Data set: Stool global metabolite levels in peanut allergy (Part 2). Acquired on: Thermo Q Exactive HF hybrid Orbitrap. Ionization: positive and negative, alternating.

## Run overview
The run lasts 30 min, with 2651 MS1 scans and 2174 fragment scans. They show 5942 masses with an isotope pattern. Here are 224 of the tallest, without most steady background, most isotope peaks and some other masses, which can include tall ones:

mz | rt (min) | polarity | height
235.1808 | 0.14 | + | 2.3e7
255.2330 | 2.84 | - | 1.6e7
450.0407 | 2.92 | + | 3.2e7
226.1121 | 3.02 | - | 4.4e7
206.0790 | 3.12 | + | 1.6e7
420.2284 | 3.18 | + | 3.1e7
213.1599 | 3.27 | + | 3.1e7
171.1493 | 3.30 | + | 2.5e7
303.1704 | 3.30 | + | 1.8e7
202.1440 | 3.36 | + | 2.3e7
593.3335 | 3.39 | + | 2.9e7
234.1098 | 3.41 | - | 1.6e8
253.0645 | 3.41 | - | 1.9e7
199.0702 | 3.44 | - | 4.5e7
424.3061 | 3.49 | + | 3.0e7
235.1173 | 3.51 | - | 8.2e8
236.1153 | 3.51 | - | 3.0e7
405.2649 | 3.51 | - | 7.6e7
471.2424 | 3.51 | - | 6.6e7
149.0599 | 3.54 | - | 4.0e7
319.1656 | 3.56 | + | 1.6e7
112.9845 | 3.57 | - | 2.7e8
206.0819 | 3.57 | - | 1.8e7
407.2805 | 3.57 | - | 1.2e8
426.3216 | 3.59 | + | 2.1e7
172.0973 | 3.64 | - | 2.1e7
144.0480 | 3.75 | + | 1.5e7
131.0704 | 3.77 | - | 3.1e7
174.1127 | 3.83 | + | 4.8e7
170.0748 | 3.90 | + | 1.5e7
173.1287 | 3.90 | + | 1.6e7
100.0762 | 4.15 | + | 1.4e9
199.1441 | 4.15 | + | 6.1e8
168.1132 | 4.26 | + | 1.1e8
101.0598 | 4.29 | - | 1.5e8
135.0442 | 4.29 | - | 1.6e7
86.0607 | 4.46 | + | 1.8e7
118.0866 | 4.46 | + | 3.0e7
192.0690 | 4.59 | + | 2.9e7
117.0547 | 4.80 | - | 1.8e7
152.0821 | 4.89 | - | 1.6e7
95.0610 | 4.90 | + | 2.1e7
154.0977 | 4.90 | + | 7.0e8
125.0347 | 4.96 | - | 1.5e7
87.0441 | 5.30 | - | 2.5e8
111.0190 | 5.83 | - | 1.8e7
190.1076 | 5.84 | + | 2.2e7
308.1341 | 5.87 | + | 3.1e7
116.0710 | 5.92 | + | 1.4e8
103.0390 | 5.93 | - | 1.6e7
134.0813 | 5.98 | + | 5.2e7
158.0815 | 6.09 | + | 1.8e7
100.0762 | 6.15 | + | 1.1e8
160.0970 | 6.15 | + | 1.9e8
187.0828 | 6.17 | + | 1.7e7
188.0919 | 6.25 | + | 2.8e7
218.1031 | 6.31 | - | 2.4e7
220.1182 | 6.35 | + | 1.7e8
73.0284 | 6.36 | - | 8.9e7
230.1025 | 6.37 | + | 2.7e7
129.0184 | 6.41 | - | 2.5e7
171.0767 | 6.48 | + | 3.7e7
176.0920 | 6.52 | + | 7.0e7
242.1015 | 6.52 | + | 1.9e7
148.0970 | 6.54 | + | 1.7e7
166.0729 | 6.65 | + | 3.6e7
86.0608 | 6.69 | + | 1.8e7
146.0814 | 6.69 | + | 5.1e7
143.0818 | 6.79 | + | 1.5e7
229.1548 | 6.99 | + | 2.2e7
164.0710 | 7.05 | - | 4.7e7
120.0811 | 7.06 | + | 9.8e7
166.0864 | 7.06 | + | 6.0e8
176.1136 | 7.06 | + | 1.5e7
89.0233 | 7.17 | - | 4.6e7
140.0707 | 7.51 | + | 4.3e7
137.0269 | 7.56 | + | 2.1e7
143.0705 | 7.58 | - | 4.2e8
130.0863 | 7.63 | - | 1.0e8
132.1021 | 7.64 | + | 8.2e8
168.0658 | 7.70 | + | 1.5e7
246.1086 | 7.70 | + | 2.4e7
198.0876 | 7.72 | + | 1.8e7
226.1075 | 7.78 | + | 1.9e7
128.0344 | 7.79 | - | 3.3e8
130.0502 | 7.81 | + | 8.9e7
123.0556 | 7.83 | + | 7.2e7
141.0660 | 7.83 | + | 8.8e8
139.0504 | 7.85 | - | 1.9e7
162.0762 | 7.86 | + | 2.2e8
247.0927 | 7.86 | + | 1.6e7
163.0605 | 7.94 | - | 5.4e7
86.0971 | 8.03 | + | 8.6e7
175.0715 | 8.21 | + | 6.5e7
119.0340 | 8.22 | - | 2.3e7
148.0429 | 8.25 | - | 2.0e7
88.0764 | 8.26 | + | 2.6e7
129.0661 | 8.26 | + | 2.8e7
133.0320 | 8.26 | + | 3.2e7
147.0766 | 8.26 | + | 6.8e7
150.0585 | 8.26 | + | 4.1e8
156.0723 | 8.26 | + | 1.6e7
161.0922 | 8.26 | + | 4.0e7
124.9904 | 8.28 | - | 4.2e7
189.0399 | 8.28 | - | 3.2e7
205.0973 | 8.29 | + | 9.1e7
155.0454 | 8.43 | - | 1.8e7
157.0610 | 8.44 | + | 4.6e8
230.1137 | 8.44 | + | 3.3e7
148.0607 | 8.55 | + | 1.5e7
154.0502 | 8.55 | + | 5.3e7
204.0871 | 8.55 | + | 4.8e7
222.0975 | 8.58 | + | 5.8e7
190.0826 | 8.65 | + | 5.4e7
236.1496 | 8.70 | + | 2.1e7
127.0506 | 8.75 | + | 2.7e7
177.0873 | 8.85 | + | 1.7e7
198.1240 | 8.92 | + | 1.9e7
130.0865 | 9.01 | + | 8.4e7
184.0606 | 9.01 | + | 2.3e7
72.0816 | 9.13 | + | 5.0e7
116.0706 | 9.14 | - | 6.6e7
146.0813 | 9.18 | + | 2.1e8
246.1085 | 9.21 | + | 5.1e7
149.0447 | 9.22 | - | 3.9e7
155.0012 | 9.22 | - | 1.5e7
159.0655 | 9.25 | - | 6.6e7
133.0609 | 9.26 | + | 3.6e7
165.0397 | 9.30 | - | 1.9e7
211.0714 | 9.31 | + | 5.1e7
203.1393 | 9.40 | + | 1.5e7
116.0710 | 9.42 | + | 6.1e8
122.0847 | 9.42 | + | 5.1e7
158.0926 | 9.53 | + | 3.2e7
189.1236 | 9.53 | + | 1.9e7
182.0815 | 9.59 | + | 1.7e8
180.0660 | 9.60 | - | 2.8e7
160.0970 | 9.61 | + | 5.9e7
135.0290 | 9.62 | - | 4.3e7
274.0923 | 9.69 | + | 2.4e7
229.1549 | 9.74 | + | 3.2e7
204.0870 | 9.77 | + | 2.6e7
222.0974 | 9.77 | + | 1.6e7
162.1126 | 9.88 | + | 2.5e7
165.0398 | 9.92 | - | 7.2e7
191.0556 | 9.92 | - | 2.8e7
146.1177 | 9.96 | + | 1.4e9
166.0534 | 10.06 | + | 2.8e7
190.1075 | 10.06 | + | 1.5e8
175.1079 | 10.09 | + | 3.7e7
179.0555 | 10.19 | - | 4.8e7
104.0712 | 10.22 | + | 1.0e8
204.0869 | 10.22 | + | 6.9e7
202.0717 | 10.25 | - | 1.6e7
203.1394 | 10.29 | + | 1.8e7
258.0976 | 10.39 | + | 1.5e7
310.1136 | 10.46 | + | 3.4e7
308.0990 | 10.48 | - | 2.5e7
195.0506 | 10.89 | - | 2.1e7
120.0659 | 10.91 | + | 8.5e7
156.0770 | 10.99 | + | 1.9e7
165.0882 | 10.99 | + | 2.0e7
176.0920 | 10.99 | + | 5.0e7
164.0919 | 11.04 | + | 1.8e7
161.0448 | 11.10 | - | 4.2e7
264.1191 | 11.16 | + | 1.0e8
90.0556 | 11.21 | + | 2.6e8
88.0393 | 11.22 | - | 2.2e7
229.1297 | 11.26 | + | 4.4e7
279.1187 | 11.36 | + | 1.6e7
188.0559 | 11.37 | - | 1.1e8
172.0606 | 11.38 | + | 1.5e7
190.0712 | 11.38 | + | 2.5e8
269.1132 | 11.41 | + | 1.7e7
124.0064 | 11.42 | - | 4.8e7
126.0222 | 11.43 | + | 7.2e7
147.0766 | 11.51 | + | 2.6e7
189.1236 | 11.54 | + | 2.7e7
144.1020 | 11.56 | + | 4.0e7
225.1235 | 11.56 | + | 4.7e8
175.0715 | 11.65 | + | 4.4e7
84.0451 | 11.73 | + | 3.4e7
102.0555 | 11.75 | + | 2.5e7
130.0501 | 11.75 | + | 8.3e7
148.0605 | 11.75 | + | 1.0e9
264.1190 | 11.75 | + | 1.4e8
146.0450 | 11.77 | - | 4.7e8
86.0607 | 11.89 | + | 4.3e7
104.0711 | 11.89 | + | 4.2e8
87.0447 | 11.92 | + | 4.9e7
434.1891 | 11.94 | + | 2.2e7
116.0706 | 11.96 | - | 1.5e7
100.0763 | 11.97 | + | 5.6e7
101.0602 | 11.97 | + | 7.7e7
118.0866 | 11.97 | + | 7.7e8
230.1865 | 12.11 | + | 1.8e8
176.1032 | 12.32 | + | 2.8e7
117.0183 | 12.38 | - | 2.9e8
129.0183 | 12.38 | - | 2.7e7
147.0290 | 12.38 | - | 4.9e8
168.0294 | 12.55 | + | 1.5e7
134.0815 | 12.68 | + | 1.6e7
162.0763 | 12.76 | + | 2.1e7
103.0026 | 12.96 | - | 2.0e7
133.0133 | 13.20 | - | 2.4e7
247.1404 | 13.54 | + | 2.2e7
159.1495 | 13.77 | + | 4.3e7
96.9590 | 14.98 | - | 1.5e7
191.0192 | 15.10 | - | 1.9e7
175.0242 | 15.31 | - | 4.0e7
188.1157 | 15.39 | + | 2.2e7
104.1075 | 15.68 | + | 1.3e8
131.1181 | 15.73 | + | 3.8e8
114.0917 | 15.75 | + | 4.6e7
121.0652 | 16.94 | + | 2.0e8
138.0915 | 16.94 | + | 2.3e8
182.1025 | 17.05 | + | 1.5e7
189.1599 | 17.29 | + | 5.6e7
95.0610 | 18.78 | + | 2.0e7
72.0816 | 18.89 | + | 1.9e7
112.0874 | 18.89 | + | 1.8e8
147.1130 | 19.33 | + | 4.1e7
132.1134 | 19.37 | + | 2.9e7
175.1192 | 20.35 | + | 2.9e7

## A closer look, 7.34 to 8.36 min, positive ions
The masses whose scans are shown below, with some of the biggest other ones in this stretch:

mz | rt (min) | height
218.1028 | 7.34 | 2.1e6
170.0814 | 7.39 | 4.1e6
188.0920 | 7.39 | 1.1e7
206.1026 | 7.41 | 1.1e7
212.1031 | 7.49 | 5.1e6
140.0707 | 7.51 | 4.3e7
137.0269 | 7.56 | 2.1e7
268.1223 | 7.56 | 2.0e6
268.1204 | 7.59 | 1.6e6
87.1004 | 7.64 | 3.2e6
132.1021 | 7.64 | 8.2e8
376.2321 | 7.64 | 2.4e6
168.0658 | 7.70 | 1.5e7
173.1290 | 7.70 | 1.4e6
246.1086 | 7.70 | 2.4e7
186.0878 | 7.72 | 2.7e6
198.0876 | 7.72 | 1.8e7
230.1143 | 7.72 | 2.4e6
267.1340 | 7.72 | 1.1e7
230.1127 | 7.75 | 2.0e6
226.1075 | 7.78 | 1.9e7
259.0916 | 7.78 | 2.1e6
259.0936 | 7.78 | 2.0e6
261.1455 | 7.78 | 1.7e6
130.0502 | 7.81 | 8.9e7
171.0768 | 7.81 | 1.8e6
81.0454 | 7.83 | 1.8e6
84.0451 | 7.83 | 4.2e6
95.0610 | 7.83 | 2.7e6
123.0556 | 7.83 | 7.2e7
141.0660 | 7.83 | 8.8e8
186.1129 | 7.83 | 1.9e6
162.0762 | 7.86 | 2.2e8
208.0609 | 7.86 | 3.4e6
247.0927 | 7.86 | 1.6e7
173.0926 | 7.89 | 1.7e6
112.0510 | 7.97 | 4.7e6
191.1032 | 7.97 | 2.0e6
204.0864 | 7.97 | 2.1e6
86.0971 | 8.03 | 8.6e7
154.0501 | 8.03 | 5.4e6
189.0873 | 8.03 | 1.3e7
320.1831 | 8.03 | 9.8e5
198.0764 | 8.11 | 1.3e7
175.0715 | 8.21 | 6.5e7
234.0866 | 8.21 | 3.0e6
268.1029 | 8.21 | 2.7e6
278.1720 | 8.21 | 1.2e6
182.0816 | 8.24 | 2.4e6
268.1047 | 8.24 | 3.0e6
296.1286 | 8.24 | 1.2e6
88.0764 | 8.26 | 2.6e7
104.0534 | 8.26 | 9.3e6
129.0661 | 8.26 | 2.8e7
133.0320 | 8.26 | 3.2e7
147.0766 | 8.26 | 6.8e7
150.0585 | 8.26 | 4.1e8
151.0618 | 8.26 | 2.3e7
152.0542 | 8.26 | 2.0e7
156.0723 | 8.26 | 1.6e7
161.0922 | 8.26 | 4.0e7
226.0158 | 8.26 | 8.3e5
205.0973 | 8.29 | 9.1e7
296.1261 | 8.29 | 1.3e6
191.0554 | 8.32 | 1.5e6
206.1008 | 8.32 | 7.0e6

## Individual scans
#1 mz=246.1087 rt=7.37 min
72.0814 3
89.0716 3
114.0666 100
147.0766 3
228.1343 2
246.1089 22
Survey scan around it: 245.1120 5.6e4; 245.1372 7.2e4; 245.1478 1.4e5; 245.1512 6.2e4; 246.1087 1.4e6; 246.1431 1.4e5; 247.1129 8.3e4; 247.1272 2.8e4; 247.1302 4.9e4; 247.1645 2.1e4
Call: Ion C9H16N3O5+, likely [M+H]+ of C9H15N3O5; structure open. Estimated probability 0.87.
Fragment ions:
114.0666 = C4H8N3O+
246.1089 = precursor

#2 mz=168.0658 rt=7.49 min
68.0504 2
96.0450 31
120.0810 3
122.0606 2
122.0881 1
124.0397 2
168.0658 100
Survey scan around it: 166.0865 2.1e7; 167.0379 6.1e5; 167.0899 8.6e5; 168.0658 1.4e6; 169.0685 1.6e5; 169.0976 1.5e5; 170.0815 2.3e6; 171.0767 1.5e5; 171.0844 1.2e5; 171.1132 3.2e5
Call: Composition C8H10NO3+; not identified further. Estimated probability 0.98.
Structure candidates, most likely first:
3-(3-hydroxypyridin-1-ium-1-yl)propanoate, O=C(O)CC[n+]1cccc(O)c1 as [M]+: 9%
3-(2-formylpyrrol-1-yl)propanoic acid, O=Cc1cccn1CCC(=O)O as [M+H]+: 3%
something else: 88%
Fragment ions:
68.0504 = C4H6N+
96.0450 = C5H6NO+ loss of C3H4O2
122.0606 = C7H8NO+ loss of CH2O2
124.0397 = C6H6NO2+ loss of C2H4O
168.0658 = precursor

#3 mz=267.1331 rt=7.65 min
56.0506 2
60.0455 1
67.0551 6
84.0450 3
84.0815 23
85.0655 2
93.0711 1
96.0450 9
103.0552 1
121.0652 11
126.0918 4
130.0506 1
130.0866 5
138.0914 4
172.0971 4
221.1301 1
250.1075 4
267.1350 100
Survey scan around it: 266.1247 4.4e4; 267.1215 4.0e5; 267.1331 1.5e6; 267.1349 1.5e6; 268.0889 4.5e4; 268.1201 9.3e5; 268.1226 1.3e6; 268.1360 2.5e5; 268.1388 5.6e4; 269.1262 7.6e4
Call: Composition C13H19N2O4+; not identified further. Estimated probability 0.96. Class: Carboxylic acids and derivatives.
Structure candidates for C13H18N2O4 [M+H]+, most likely first:
CC(=O)NC(CCCCn1ccc(=O)cc1)C(=O)O (in silico): 12%
CC(=O)NC(CCCC[n+]1cccc(O)c1)C(=O)[O-] (in silico): 3%
something else: 85%
Fragment ions:
56.0506 = C3H6N+
60.0455 = C2H6NO+
67.0551 = C5H7+
84.0450 = C4H6NO+
84.0815 = C5H10N+
85.0655 = C5H9O+
96.0450 = C5H6NO+
103.0552 = C8H7+
121.0652 = C8H9O+
126.0918 = C7H12NO+
130.0506 = C5H8NO3+
130.0866 = C6H12NO2+
138.0914 = C8H12NO+
172.0971 = C8H14NO3+ loss of C5H5NO
221.1301 = C12H17N2O2+ loss of CH2O2
250.1075 = C13H16NO4+ loss of NH3
267.1350 = precursor

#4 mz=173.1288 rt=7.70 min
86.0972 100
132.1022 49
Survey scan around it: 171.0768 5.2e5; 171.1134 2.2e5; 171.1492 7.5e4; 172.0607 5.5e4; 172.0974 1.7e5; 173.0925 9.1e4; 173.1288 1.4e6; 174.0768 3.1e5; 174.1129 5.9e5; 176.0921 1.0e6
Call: Composition C8H17N2O2+; not identified further. Estimated probability 0.99. Class: Carboxylic acids and derivatives.
Fragment ions:
86.0972 = C5H12N+ loss of C3H5NO2
132.1022 = C6H14NO2+ loss of C2H3N

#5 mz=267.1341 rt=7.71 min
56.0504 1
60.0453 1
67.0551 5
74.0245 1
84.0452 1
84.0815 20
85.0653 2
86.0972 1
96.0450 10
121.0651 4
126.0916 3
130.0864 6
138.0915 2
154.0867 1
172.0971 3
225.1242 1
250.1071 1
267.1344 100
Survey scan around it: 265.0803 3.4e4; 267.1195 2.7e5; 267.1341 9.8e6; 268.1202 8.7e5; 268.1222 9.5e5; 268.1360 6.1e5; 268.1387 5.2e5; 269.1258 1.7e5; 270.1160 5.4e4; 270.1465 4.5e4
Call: Ion C13H19N2O4+, likely [M+H]+ of C13H18N2O4; structure open. Estimated probability 0.71. Class: Carboxylic acids and derivatives.
Structure candidates for C13H18N2O4 [M+H]+, most likely first:
CC(=O)NC(CCCCn1ccc(=O)cc1)C(=O)O (in silico): 12%
CC(=O)NC(CCCC[n+]1cccc(O)c1)C(=O)[O-] (in silico): 3%
something else: 85%
Fragment ions:
56.0504 = C3H6N+
60.0453 = C2H6NO+
67.0551 = C5H7+
74.0245 = C2H4NO2+
84.0452 = C4H6NO+
84.0815 = C5H10N+
85.0653 = C5H9O+
86.0972 = C5H12N+
96.0450 = C5H6NO+
121.0651 = C8H9O+
126.0916 = C7H12NO+
130.0864 = C6H12NO2+
138.0915 = C8H12NO+
154.0867 = C8H12NO2+
172.0971 = C8H14NO3+ loss of C5H5NO
225.1242 = C11H17N2O3+ loss of C2H2O
250.1071 = C13H16NO4+ loss of NH3
267.1344 = precursor

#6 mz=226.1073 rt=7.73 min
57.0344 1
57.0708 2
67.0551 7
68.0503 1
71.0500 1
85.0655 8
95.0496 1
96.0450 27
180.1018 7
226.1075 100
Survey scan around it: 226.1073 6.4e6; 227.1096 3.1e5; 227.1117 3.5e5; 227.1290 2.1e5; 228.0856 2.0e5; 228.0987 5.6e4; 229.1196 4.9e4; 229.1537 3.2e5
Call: Composition C11H16NO4+; not identified further. Estimated probability 0.99.
Structure candidates for C11H15NO4 [M+H]+, most likely first:
O=C(O)C1CCCN1Cc1ccc(CO)o1: 11%
something else: 89%
Fragment ions:
57.0708 = C4H9+
67.0551 = C5H7+
68.0503 = C4H6N+
85.0655 = C5H9O+
96.0450 = C5H6NO+
180.1018 = C10H14NO2+ loss of CH2O2
226.1075 = precursor

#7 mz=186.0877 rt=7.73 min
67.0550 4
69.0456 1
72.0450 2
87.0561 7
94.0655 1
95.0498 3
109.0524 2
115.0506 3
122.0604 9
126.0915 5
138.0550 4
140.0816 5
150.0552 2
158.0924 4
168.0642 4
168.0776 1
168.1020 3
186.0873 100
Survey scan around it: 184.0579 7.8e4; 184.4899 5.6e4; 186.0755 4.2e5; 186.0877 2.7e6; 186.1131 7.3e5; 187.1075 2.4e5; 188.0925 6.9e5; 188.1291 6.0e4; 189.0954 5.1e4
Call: Ion formula probably C7H12N3O3+. This spectrum alone may not be enough to confirm it. Estimated probability 0.83.
Fragment ions:
67.0550 = C5H7+
69.0456 = C3H5N2+
72.0450 = C3H6NO+
87.0561 = C3H7N2O+ loss of C4H5NO2
94.0655 = C6H8N+ loss of CH4N2O3
95.0498 = C6H7O+ loss of CH5N3O2
109.0524 = C6H7NO+•
115.0506 = C4H7N2O2+ loss of C3H5NO
140.0816 = C6H10N3O+ loss of CH2O2
158.0924 = C6H12N3O2+ loss of CO
168.0776 = C7H10N3O2+ loss of H2O
186.0873 = precursor

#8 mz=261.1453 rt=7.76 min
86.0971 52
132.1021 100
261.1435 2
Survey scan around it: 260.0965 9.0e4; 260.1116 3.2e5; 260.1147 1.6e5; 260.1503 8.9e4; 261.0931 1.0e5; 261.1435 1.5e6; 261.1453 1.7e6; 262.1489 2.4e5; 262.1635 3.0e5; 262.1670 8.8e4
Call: Ion formula probably C11H21N2O5+. Estimated probability 0.72. Class: Carboxylic acids and derivatives.
Structure candidates for C11H20N2O5 [M+H]+, most likely first:
2-[[(4S)-4-amino-4-carboxybutanoyl]amino]hexanoic acid, CCCCC(NC(=O)CCC(N)C(=O)O)C(=O)O: 33%
gamma-Glutamylleucine, CC(C)CC(NC(=O)CCC(N)C(=O)O)C(=O)O: 8%
gamma-Glu-Ile, CCC(C)C(NC(=O)CCC(N)C(=O)O)C(=O)O: 7%
something else: 52%
Fragment ions:
86.0971 = C5H12N+
132.1021 = C6H14NO2+
261.1435 = precursor

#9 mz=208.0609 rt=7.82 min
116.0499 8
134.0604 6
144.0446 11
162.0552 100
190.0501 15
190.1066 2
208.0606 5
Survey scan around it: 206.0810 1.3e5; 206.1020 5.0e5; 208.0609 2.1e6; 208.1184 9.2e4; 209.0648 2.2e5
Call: Ion C10H10NO4+, likely [M+H]+ of C10H9NO4; structure open. Estimated probability 0.97. Class: Indoles and derivatives.
Structure candidates for C10H9NO4 [M+H]+, most likely first:
2-(7-hydroxy-2-oxo-1,3-dihydroindol-3-yl)acetic acid, O=C(O)CC1C(=O)Nc2c(O)cccc21: 14%
2-(6-hydroxy-2-oxo-1,3-dihydroindol-3-yl)acetic acid, O=C(O)CC1C(=O)Nc2cc(O)ccc21: 5%
2-(5-hydroxy-2-oxo-1,3-dihydroindol-3-yl)acetic acid, O=C(O)CC1C(=O)Nc2ccc(O)cc21 (in silico): 3%
something else: 78%
Fragment ions:
116.0499 = C8H6N+ loss of C2H4O4
134.0604 = C8H8NO+ loss of C2H2O3
144.0446 = C9H6NO+ loss of CH2O2 + H2O
162.0552 = C9H8NO2+ loss of CH2O2
190.0501 = C10H8NO3+ loss of H2O
208.0606 = precursor

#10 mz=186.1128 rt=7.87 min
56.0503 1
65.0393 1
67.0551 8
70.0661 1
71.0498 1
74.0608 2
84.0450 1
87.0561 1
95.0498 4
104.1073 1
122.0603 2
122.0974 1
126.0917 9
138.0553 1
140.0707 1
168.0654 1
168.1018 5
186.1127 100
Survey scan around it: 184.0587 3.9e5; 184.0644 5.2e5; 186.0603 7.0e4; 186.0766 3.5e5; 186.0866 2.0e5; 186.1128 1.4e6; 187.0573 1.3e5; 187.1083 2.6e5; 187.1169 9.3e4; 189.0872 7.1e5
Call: Composition C9H16NO3+; not identified further. Estimated probability 1.00.
Fragment ions:
56.0503 = C3H6N+
65.0393 = C5H5+
67.0551 = C5H7+
70.0661 = C4H8N+
71.0498 = C4H7O+
74.0608 = C3H8NO+
84.0450 = C4H6NO+
95.0498 = C6H7O+ loss of C3H9NO2
104.1073 = C5H14NO+ loss of C4H2O2
122.0603 = C7H8NO+
122.0974 = C8H12N+ loss of CH2O2 + H2O
126.0917 = C7H12NO+ loss of C2H4O2
138.0553 = C7H8NO2+
140.0707 = C7H10NO2+ loss of C2H6O
168.1018 = C9H14NO2+ loss of H2O
186.1127 = precursor

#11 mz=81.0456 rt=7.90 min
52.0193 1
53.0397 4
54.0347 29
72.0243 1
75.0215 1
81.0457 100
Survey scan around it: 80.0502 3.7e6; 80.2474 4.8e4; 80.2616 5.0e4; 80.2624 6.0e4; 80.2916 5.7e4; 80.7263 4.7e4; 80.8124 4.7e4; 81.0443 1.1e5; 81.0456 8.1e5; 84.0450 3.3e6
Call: Losses from the precursor: HCN to 54.0347. Small ions: 54.0347 C3H4N+, 53.0397 C4H5+. Formula candidates: C4H5N2+, score 0.39.

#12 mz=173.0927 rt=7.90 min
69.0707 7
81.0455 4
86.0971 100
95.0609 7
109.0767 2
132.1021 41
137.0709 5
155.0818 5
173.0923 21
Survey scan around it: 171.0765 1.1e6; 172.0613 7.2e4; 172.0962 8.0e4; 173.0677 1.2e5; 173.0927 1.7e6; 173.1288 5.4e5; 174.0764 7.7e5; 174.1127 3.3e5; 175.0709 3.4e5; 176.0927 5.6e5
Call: Tentatively 4-(1H-imidazol-5-yl)butane-1,2,3-triol, OCC(O)C(O)Cc1cnc[nH]1 (C7H12N2O3, [M+H]+). Estimated probability 0.56.
Structure candidates for C7H12N2O3 [M+H]+, most likely first:
4-(1H-imidazol-5-yl)butane-1,2,3-triol, OCC(O)C(O)Cc1cnc[nH]1: 56%
something else: 44%
Fragment ions:
69.0707 = C5H9+
81.0455 = C4H5N2+ loss of C3H8O3
86.0971 = C5H12N+ loss of C2HNO3
95.0609 = C5H7N2+ loss of C2H6O3
137.0709 = C7H9N2O+ loss of 2 H2O
155.0818 = C7H11N2O2+ loss of H2O
173.0923 = precursor

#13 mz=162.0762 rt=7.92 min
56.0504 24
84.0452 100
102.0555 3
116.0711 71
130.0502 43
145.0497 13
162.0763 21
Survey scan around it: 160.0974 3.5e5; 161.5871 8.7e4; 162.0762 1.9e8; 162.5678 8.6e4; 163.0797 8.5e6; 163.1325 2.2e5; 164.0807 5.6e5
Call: [M+H]+, C6H11NO4, COC(=O)CCC(N)C(=O)O, Glutamic acid gamma methyl ester [level 2].
Fragment ions:
56.0504 = C3H6N+
84.0452 = C4H6NO+ loss of C2H6O3
102.0555 = C4H8NO2+ (piece *CCC(N)C(=O)O)
116.0711 = C5H10NO2+ loss of CH2O2
130.0502 = C5H8NO3+ loss of CH4O
145.0497 = C6H9O4+ loss of NH3
162.0763 = precursor

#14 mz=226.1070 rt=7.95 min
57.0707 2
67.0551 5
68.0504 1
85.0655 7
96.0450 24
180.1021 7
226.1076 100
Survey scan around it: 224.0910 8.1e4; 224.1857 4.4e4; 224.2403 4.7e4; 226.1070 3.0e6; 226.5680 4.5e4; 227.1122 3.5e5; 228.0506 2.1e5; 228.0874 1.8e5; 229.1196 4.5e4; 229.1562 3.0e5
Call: Composition C11H16NO4+; not identified further. Estimated probability 0.99.
Structure candidates for C11H15NO4 [M+H]+, most likely first:
O=C(O)C1CCCN1Cc1ccc(CO)o1: 11%
something else: 89%
Fragment ions:
57.0707 = C4H9+
67.0551 = C5H7+
68.0504 = C4H6N+
85.0655 = C5H9O+
96.0450 = C5H6NO+
180.1021 = C10H14NO2+ loss of CH2O2
226.1076 = precursor

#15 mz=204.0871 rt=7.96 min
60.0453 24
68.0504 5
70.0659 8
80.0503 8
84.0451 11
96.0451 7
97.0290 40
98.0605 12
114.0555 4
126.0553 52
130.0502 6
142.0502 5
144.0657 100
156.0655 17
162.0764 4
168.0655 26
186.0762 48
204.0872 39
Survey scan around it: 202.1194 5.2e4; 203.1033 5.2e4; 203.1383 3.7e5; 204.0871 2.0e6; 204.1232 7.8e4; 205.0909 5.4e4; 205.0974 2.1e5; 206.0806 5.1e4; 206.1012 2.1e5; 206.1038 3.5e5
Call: Composition C8H14NO5+; not identified further. Estimated probability 1.00.
Fragment ions:
60.0453 = C2H6NO+
68.0504 = C4H6N+
70.0659 = C4H8N+
80.0503 = C5H6N+
84.0451 = C4H6NO+
96.0451 = C5H6NO+
97.0290 = C5H5O2+
98.0605 = C5H8NO+
114.0555 = C5H8NO2+ loss of C3H6O3
126.0553 = C6H8NO2+ loss of C2H6O3
130.0502 = C5H8NO3+ loss of C3H6O2
142.0502 = C6H8NO3+ loss of C2H6O2
144.0657 = C6H10NO3+ loss of C2H4O2
156.0655 = C7H10NO3+ loss of CH4O2
162.0764 = C6H12NO4+ loss of C2H2O
168.0655 = C8H10NO3+ loss of 2 H2O
186.0762 = C8H12NO4+ loss of H2O
204.0872 = precursor

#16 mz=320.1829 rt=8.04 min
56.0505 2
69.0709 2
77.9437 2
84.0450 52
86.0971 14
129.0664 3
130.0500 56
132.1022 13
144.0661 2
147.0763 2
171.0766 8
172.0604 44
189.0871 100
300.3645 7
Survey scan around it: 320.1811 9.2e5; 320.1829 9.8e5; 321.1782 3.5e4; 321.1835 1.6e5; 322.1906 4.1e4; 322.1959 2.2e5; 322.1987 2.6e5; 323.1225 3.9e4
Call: Small ions: 171.0766 C7H11N2O3+, 130.0500 C5H8NO3+, 86.0971 C5H12N+, 84.0450 C4H6NO+. Commonly read as 84.0450 (glutamate or glutamine fragment), though other structures fit.

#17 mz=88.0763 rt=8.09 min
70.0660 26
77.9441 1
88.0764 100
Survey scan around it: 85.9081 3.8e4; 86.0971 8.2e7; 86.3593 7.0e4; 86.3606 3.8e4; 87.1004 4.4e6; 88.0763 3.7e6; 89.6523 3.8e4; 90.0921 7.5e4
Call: Composition C4H10NO+; not identified further. Estimated probability 1.00.
Fragment ions:
70.0660 = C4H8N+ loss of H2O
88.0764 = precursor

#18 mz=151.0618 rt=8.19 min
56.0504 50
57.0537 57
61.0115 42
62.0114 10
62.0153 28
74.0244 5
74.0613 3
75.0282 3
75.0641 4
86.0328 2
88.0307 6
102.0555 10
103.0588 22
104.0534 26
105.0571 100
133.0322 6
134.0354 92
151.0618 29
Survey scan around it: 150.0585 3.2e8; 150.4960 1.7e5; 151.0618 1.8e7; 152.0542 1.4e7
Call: Composition C5H12NO2S+; not identified further. The selected precursor is its M+1 isotope peak.

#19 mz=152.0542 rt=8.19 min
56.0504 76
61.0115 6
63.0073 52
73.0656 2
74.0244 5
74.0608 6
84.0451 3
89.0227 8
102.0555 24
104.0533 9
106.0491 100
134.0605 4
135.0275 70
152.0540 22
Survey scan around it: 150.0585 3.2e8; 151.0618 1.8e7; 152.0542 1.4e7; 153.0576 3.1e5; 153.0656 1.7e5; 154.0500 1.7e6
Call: Losses from the precursor: NH3 to 135.0275, CH2O2 to 106.0491. Small ions: 106.0491 C3H8NO3+, 102.0555 C4H8NO2+, 89.0227 C3H5O3+, 74.0608 C3H8NO+.

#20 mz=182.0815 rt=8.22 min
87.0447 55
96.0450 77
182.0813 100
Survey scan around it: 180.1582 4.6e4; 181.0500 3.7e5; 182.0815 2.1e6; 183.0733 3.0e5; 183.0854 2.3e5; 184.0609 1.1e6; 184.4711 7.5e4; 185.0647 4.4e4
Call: Composition C9H12NO3+; not identified further. Estimated probability 0.98.
Structure candidates for C9H11NO3 [M+H]+, most likely first:
4-(4-oxo-1-pyridinyl)butanoic acid, O=C(O)CCCn1ccc(=O)cc1: 37%
O=C([O-])CCC[n+]1cccc(O)c1 (in silico): 3%
something else: 60%
Fragment ions:
87.0447 = C4H7O2+ loss of C5H5NO
96.0450 = C5H6NO+ loss of C4H6O2
182.0813 = precursor

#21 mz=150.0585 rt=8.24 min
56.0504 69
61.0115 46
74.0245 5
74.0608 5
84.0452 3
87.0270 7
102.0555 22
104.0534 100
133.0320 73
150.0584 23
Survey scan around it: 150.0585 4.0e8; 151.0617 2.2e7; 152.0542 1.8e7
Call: [M+H]+ of Methionine (C5H11NO2S); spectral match. CSCCC(N)C(=O)O. Class: Organic acids and derivatives > Carboxylic acids and derivatives.
Fragment ions:
56.0504 = C3H6N+ loss of C2H6O2S
61.0115 = C2H5S+ loss of C3H7NO2
74.0245 = C2H4NO2+ loss of C3H8S
74.0608 = C3H8NO+ loss of C2H4OS
84.0452 = C4H6NO+
87.0270 = C4H7S+ loss of CH5NO2
102.0555 = C4H8NO2+ loss of CH4S
104.0534 = C4H10NS+ loss of CH2O2
133.0320 = C5H9O2S+ loss of NH3
150.0584 = precursor

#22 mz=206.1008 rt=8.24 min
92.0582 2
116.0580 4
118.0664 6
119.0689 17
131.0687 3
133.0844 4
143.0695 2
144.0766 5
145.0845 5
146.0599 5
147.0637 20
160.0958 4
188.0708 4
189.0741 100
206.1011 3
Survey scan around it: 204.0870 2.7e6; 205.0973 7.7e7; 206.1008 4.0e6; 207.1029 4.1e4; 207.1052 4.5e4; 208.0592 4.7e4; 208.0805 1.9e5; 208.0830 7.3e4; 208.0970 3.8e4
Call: Composition C11H13N2O2+; not identified further. The selected precursor is its M+1 isotope peak.

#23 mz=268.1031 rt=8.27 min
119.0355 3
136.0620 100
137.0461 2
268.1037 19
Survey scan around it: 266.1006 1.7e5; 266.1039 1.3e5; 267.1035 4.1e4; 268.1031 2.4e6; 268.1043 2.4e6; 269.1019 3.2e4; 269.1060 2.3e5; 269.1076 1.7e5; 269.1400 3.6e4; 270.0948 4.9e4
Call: Ion formula probably C10H14N5O4+. Estimated probability 0.78. The spectrum may be mixed.
Structure candidates for C10H13N5O4 [M+H]+, most likely first:
Adenosine, Nc1ncnc2c1ncn2C1OC(CO)C(O)C1O: 25%
2-(hydroxymethyl)-5-(2-imino-1H-purin-9-yl)oxolane-3,4-diol, N=c1nc2c(c[nH]1)ncn2C1OC(CO)C(O)C1O: 3%
something else: 72%
Fragment ions:
136.0620 = C5H6N5+
268.1037 = precursor

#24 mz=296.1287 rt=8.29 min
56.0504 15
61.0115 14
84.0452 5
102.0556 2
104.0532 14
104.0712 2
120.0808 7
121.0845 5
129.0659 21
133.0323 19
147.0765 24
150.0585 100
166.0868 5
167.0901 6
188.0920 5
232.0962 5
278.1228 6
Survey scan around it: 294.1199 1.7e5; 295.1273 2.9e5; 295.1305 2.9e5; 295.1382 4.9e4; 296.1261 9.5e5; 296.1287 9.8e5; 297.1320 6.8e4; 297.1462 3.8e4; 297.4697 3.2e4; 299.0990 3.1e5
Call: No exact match. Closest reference: gamma-Glutamylmethionine, CSCCC(N=C(O)CCC(N)C(=O)O)C(=O)O ([M+H]+ 279.1009), shifted by +17.0265 (+H3N). 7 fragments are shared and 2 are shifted. That gives C10H22N3O5S+. The link is tentative.
Fragment ions:
56.0504 = C3H6N+
61.0115 = C2H5S+
84.0452 = C4H6NO+
102.0556 = C4H8NO2+
104.0532 = C4H10NS+
133.0323 = C5H9O2S+
147.0765 = C5H11N2O3+
150.0585 = C5H12NO2S+

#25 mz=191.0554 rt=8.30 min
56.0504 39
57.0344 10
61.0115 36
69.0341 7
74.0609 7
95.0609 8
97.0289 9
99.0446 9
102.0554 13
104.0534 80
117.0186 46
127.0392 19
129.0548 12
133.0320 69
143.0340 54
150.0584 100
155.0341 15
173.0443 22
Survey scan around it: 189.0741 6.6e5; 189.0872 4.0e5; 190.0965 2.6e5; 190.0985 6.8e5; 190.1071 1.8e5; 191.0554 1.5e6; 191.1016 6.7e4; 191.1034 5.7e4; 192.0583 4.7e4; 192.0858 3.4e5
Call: Ion C7H11O6+, likely [M+H]+ of C7H10O6; structure open. Some main peaks are unassigned, so the spectrum may be mixed.

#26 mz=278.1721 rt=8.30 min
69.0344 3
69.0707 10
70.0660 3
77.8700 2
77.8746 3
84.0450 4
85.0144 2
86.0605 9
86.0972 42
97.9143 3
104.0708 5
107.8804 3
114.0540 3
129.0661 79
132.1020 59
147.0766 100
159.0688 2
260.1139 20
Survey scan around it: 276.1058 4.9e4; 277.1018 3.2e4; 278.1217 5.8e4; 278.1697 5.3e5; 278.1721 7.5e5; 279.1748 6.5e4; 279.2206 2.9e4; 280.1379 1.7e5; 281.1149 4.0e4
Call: Small ions: 147.0766 C5H11N2O3+, 129.0661 C5H9N2O2+, 104.0708 C4H10NO2+, 86.0972 C5H12N+, 86.0605 C4H8NO+, 69.0707 C5H9+. Commonly read as 86.0972 (leucine or isoleucine immonium), though other structures fit. Formula candidates: C11H24N3O5+, score 0.14.

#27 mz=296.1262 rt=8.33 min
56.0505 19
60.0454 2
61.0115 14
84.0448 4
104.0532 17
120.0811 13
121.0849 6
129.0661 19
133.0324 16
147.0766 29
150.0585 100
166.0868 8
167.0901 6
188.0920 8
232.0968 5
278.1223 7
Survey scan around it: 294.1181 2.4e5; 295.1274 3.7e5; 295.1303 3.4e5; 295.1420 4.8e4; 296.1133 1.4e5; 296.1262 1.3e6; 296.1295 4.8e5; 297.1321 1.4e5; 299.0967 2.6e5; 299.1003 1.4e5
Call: Formula only (level 4): ion C10H22N3O5S+; adduct uncertain.
Fragment ions:
56.0505 = C3H6N+
61.0115 = C2H5S+
104.0532 = C4H10NS+
120.0811 = C8H10N+
129.0661 = C5H9N2O2+
133.0324 = C5H9O2S+
147.0766 = C5H11N2O3+
150.0585 = C5H12NO2S+
166.0868 = C9H12NO2+
188.0920 = C8H14NO4+

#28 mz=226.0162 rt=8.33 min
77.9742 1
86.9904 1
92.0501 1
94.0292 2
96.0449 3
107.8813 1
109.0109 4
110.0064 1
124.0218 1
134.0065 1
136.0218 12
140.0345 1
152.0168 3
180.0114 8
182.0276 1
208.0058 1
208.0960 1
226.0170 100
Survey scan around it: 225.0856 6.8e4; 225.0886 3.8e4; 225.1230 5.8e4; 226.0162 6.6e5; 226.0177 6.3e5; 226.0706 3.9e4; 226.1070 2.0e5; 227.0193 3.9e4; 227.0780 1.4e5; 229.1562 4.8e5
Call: Losses from the precursor: CH2O2 to 180.0114. Formula candidates: C9H8NO4S+, score 0.82. The first would be C9H7NO4S as [M+H]+. If C9H8NO4S+: fragment formulas: 208.0058 C9H6NO3S+, 182.0276 C8H8NO2S+, 180.0114 C8H6NO2S+, 152.0168 C7H6NOS+, 140.0345 C6H6NO3+, 136.0218 C7H6NS+, 134.0065 C7H4NS+, 124.0218 C6H6NS+, 110.0064 C5H4NS+, 109.0109 C6H5S+, 96.0449 C5H6NO+, 94.0292 C5H4NO+, 92.0501 C6H6N+, 86.9904 C3H3OS+. The spectrum may be mixed.

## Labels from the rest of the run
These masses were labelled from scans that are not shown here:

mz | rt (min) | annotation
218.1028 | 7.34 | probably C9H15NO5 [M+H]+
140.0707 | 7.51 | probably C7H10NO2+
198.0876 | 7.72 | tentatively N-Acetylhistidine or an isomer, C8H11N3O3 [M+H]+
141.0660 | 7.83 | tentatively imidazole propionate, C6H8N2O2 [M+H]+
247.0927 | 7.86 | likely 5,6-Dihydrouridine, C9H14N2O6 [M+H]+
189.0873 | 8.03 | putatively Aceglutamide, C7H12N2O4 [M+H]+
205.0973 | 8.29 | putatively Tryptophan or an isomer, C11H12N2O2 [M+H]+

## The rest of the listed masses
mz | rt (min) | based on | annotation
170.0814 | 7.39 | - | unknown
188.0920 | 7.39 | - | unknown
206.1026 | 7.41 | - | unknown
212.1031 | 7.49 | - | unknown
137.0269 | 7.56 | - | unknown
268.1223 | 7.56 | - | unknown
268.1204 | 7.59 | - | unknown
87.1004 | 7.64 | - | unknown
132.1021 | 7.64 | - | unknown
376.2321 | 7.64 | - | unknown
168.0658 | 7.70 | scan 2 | C8H10NO3+
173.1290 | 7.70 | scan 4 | C8H17N2O2+
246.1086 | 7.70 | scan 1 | probably C9H15N3O5 [M+H]+
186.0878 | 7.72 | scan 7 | tentatively C7H12N3O3+
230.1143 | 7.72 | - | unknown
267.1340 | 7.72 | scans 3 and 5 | probably C13H18N2O4 [M+H]+
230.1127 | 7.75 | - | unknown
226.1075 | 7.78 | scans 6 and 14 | C11H16NO4+
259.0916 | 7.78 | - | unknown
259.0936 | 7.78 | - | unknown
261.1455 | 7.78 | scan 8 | tentatively C11H21N2O5+
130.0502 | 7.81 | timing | probably an in-source fragment of the molecule that gives 162.0762 (putatively Glutamic acid gamma methyl ester)
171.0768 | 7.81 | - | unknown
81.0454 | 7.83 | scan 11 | unknown
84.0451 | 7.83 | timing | probably an in-source fragment of the molecule that gives 162.0762 (putatively Glutamic acid gamma methyl ester)
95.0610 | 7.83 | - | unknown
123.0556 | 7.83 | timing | probably [M+H-H2O]+ of the molecule that gives 141.0660 (tentatively imidazole propionate)
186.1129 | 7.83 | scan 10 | C9H16NO3+
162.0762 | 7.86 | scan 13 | putatively Glutamic acid gamma methyl ester, C6H11NO4 [M+H]+
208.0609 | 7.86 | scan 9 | probably C10H9NO4 [M+H]+
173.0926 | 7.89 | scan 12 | tentatively 4-(1H-imidazol-5-yl)butane-1,2,3-triol, C7H12N2O3 [M+H]+
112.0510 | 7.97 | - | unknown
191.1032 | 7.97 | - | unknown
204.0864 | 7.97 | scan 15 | C8H14NO5+
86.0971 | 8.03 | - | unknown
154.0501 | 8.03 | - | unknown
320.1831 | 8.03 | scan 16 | unknown
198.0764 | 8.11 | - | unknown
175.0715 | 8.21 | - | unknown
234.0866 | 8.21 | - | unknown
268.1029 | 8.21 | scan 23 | tentatively C10H14N5O4+ (the spectrum may be mixed)
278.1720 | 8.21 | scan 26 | unknown
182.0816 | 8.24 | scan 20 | C9H12NO3+
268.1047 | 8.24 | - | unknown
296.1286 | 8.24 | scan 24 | C10H22N3O5S+
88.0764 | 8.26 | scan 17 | C4H10NO+
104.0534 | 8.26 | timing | probably an in-source fragment of the molecule that gives 150.0585 (putatively Methionine)
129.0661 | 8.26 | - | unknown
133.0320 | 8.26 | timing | probably [M+H-NH3]+ of the molecule that gives 150.0585 (putatively Methionine)
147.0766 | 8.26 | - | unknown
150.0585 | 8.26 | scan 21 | putatively Methionine, C5H11NO2S [M+H]+
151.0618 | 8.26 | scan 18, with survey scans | probably an isotope peak of 150.0585
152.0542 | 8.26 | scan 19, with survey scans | probably an isotope peak of 150.0585
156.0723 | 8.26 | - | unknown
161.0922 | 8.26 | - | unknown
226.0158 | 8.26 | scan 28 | unknown
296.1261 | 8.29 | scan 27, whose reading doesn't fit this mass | unknown
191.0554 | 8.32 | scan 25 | probably C7H10O6 [M+H]+ (the spectrum may be mixed)
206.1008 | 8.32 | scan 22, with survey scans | probably an isotope peak of 205.0973

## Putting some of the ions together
- At 7.83 min, 2 masses probably come from one molecule, tentatively imidazole propionate (C6H8N2O2): 141.0660 [M+H]+ and 123.0556 [M+H-H2O]+.
- At 7.86 min, 3 masses probably come from one molecule, putatively Glutamic acid gamma methyl ester (C6H11NO4): 162.0762 [M+H]+, 84.0451 fragment and 130.0502 fragment.
- At 8.26 min, 3 masses probably come from one molecule, putatively Methionine (C5H11NO2S): 150.0585 [M+H]+, 133.0320 [M+H-NH3]+ and 104.0534 fragment.